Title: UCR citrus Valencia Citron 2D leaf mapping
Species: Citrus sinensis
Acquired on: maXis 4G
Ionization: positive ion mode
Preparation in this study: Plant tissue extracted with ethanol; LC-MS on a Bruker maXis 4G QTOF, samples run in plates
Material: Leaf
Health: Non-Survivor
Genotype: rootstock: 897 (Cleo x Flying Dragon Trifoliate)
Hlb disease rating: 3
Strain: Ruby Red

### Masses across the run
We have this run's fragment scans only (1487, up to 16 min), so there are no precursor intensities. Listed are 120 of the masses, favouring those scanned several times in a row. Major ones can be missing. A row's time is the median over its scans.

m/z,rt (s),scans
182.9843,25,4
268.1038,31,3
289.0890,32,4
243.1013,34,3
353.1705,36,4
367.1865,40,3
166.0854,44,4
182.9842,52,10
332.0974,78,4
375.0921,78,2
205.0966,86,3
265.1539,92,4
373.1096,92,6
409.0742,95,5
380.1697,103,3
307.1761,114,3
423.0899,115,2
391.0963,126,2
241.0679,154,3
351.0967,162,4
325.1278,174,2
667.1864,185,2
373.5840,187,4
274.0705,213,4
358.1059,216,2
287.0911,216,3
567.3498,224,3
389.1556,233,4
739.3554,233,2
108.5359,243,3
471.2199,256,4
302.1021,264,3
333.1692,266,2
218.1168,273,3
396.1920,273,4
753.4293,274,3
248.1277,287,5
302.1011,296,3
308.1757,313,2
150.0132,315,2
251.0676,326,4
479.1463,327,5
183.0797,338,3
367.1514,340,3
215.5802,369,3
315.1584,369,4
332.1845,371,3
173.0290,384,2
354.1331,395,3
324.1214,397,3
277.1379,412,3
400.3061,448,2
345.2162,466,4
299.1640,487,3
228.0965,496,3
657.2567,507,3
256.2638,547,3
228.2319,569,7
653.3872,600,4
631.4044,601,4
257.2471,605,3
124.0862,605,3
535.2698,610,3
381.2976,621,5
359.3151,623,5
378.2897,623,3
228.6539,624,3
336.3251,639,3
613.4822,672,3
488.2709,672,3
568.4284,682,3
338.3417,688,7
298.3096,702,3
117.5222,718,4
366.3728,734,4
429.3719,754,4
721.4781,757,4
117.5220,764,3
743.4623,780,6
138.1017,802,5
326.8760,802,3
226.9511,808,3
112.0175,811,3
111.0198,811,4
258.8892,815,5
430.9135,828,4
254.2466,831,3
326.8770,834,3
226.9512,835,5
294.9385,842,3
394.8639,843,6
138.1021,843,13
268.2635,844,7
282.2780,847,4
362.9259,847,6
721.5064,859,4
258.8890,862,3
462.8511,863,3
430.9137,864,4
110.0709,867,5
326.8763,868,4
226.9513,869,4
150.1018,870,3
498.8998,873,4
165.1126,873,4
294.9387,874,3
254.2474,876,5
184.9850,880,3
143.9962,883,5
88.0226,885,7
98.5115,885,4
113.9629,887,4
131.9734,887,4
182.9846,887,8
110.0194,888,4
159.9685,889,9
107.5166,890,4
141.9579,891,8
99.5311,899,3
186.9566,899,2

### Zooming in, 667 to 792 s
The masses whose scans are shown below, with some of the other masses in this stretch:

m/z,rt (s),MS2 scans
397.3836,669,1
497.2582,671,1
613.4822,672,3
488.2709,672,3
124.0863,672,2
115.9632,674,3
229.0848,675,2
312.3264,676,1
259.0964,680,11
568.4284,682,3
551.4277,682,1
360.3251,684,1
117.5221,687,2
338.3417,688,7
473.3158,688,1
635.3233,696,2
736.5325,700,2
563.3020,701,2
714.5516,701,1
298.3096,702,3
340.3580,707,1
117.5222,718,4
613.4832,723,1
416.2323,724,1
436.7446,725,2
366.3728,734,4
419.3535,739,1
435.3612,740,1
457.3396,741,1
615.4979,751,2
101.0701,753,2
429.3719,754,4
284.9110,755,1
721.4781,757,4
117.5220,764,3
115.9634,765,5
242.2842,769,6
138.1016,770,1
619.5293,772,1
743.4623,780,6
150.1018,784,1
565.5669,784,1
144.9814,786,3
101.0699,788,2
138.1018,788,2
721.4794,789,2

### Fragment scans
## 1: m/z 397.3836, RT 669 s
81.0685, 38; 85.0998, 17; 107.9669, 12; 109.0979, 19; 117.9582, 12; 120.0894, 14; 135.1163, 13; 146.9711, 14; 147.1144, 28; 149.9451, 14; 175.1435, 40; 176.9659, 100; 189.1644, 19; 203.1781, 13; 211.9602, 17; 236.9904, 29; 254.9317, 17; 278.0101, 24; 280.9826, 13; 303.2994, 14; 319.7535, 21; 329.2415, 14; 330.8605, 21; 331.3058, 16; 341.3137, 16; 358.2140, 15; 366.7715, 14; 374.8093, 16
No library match. Formula: undetermined. By mass alone: 85.0998 C6H13+.

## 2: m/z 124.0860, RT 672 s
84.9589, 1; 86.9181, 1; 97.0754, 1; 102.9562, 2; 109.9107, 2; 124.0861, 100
Best ion formula, uncertain: C6H10N3+. This scan alone may not settle the call.

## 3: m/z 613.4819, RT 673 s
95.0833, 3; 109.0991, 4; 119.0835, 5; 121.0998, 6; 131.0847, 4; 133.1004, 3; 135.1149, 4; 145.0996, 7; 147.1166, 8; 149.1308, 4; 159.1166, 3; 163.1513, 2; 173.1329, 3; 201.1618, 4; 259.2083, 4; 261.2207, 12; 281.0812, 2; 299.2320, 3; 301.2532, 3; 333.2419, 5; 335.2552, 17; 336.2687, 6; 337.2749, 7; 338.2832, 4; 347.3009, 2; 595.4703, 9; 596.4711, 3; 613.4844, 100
Likely formula C39H64O5 ([M+H]+, ion C39H65O5+). (p = 0.89)

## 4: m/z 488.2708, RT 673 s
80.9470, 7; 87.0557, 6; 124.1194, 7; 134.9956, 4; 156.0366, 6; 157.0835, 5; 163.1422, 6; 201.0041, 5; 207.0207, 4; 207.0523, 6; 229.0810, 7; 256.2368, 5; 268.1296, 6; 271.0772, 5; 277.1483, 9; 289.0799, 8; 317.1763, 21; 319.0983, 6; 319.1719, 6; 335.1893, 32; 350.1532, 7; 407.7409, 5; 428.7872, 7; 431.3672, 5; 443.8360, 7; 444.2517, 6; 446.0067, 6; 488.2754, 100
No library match. Formula: undetermined. By mass alone: 87.0557 C3H7N2O+.

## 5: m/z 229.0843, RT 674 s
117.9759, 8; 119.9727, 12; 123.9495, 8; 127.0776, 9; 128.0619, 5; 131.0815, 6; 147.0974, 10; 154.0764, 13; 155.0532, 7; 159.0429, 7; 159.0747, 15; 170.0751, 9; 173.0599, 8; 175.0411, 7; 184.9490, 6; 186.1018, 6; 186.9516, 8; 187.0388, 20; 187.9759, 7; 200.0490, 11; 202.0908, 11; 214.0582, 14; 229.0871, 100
The ion is C14H13O3+. This scan alone may not settle the call.

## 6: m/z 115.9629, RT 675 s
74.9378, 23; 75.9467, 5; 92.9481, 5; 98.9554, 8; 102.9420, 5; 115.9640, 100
Reads as inorganic or metal-containing ion. This scan alone may not settle the call. (p = 0.78)

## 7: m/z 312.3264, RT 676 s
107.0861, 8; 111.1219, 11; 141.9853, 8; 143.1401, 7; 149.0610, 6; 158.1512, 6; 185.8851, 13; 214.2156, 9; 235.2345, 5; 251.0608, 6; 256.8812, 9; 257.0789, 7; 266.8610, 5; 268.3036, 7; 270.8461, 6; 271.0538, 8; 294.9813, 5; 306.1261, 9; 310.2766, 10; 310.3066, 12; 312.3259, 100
Best ion formula, uncertain: C20H42NO+. This scan alone may not settle the call.

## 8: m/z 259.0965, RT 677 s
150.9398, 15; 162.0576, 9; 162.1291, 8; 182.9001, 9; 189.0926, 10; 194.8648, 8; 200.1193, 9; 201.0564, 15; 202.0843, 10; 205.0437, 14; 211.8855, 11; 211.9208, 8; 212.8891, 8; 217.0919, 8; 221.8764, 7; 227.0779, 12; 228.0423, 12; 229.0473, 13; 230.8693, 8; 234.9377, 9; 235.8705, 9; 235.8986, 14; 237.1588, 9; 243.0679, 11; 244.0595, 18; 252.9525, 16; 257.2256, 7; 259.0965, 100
Best ion formula, uncertain: C15H15O4+.

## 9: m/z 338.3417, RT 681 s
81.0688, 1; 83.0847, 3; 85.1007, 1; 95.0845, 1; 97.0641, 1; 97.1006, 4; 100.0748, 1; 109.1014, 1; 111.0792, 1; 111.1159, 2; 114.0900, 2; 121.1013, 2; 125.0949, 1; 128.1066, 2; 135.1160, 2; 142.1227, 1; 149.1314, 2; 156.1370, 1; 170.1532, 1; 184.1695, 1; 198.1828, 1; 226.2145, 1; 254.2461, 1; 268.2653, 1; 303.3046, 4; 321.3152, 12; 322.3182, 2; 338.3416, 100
FA 22:1 amide, C22H43NO, [M+H]+ (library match).

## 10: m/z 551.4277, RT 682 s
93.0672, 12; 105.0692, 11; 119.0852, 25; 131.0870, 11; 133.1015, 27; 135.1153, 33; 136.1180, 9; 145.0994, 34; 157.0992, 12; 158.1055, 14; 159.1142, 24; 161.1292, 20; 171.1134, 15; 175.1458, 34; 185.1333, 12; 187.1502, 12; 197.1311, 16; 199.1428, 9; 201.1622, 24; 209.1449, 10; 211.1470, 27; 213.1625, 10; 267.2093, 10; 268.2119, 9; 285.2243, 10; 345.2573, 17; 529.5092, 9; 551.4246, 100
Best ion formula, uncertain: C40H55O+.

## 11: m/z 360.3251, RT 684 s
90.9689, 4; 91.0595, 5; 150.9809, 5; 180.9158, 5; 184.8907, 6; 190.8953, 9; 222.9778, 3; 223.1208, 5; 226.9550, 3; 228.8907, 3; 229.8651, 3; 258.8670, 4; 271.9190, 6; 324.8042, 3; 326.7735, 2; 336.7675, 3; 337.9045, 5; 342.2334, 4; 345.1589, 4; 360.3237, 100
Elutes with scan 9, and together they fit one molecule, C22H43NO, as [M+H]+ there and [M+Na]+ here. That would make the ion C22H43NNaO+.

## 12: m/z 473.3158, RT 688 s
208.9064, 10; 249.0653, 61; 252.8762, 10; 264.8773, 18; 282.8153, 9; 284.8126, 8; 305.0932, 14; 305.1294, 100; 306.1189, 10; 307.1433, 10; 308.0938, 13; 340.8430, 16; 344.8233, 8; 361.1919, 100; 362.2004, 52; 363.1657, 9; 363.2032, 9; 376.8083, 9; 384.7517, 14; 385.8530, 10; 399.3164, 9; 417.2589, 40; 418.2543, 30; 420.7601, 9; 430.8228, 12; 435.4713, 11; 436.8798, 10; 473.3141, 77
Likely formula C29H45O3P ([M+H]+, ion C29H46O3P+). This scan alone may not settle the call. (p = 0.87).
Chance of each structure for C29H45O3P [M+H]+: 22% CC(C)(C)c1ccc(OP(C)(=O)Oc2ccc(C(C)(C)C)cc2C(C)(C)C)c(C(C)(C)C)c1; 12% bis(2,4-ditert-butylphenyl) methyl phosphite, COP(Oc1ccc(C(C)(C)C)cc1C(C)(C)C)Oc1ccc(C(C)(C)C)cc1C(C)(C)C; 10% Cc1cc(C(C)(C)C)c(OP(O)Oc2ccc(C(C)(C)C)cc2C(C)(C)C)c(C(C)(C)C)c1; 56% not listed

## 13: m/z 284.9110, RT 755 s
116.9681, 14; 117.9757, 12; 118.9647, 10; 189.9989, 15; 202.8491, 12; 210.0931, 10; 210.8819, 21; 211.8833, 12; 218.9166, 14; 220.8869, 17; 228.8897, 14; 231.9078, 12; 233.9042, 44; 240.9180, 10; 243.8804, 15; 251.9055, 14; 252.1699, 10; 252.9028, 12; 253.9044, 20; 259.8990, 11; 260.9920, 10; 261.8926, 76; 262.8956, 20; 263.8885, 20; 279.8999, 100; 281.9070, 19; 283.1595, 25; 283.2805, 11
Reads as inorganic or metal-containing ion. This scan alone may not settle the call. (p = 0.78)

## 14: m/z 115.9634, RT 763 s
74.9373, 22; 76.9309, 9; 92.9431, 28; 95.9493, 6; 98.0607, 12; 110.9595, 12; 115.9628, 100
Reads as inorganic or metal-containing ion. (p = 0.80)

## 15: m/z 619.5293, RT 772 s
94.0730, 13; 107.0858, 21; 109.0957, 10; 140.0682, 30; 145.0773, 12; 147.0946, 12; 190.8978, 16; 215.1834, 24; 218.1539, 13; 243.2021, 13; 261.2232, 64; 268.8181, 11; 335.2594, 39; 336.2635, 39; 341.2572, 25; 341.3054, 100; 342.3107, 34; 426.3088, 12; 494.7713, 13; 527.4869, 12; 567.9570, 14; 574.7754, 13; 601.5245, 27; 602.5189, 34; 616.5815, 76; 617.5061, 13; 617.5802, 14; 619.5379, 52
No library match. Formula: undetermined. By mass alone: 107.0858 C8H11+.

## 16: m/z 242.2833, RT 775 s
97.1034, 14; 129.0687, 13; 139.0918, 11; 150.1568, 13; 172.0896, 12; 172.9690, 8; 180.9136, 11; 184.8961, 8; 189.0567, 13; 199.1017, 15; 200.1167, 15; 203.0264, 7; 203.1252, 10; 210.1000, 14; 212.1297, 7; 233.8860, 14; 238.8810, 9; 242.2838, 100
Best ion formula, uncertain: C16H36N+. This scan alone may not settle the call.

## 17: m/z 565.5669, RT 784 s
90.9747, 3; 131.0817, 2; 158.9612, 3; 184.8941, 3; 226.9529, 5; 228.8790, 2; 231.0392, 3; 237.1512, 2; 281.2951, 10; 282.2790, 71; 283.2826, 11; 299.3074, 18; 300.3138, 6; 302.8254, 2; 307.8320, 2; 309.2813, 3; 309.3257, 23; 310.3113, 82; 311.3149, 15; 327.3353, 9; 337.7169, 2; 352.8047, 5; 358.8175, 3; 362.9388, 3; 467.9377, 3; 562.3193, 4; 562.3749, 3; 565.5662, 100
[M+H]+ of C36H72N2O2; probably N-[2-(hexadecanoylamino)ethyl]octadecanamide, CCCCCCCCCCCCCCCCCC(=O)NCCNC(=O)CCCCCCCCCCCCCCC or a near isomer. (p = 0.72)

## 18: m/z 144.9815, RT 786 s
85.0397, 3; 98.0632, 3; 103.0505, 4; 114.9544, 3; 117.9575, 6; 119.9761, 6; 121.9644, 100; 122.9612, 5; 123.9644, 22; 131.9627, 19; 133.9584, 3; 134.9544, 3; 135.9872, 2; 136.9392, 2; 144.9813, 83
Reads as inorganic or metal-containing ion. (p = 0.80)

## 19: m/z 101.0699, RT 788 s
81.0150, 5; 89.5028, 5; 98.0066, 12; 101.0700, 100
Best ion formula, uncertain: C4H9N2O+. This scan alone may not settle the call.

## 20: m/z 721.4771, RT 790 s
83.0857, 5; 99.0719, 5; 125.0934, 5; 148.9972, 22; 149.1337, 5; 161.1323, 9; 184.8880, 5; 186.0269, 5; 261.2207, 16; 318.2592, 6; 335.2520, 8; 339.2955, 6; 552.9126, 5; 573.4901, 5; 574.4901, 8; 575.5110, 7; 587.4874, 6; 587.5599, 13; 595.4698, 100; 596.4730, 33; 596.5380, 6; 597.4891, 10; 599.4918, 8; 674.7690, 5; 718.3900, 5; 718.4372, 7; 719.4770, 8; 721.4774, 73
Likely formula C41H69O8P ([M+H]+, ion C41H70O8P+).

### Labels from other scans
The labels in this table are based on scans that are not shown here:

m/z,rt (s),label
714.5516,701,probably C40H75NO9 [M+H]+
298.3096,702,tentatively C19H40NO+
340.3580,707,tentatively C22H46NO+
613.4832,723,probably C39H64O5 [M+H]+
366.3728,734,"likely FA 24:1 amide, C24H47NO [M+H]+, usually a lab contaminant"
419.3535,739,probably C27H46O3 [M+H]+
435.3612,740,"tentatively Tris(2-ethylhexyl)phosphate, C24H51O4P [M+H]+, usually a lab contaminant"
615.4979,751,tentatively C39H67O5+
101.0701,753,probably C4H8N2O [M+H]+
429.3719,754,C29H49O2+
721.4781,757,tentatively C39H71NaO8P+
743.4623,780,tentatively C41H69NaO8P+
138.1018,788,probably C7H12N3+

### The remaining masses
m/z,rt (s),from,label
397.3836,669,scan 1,unknown
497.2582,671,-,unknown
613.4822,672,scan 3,probably C39H64O5 [M+H]+
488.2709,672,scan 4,unknown
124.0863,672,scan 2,tentatively C6H10N3+
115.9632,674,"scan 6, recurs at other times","probably an inorganic or metal-containing ion (perhaps background, or a peak's tail)"
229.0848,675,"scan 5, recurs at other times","probably C14H13O3+ (perhaps background, or a peak's tail)"
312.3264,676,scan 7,tentatively C20H42NO+
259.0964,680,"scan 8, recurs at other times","tentatively C15H15O4+ (perhaps background, or a peak's tail)"
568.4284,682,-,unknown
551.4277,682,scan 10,tentatively C40H55O+
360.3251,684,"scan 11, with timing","probably [M+Na]+ of the molecule that gives 338.3417 (putatively FA 22:1 amide), usually a lab contaminant"
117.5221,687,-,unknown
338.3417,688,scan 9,"putatively FA 22:1 amide, C22H43NO [M+H]+, usually a lab contaminant"
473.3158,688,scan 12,probably C29H45O3P [M+H]+
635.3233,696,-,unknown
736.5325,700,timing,probably [M+Na]+ of the molecule that gives 714.5516 (C40H75NO9)
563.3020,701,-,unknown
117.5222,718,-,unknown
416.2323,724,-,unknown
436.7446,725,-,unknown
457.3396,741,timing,"probably [M+Na]+ of the molecule that gives 435.3612 (tentatively Tris(2-ethylhexyl)phosphate), usually a lab contaminant"
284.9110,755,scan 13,probably an inorganic or metal-containing ion
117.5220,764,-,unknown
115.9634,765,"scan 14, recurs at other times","probably an inorganic or metal-containing ion (perhaps background, or a peak's tail)"
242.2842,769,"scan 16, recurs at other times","tentatively C16H36N+ (perhaps background, or a peak's tail)"
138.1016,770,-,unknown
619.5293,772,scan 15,unknown
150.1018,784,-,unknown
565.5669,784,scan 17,"likely N-[2-(hexadecanoylamino)ethyl]octadecanamide or an isomer, C36H72N2O2 [M+H]+, usually a lab contaminant"
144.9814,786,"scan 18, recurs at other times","probably an inorganic or metal-containing ion (perhaps background, or a peak's tail)"
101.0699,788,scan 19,tentatively C4H9N2O+
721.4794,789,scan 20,probably C41H69O8P [M+H]+

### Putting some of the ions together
- At 688 s, 2 masses probably come from one molecule, putatively FA 22:1 amide (C22H43NO), usually a lab contaminant: 338.3417 [M+H]+ and 360.3251 [M+Na]+.
- At 701 s, 2 masses probably come from one molecule, C40H75NO9: 714.5516 [M+H]+ and 736.5325 [M+Na]+.
- At 740 s, 2 masses probably come from one molecule, tentatively Tris(2-ethylhexyl)phosphate (C24H51O4P), usually a lab contaminant: 435.3612 [M+H]+ and 457.3396 [M+Na]+.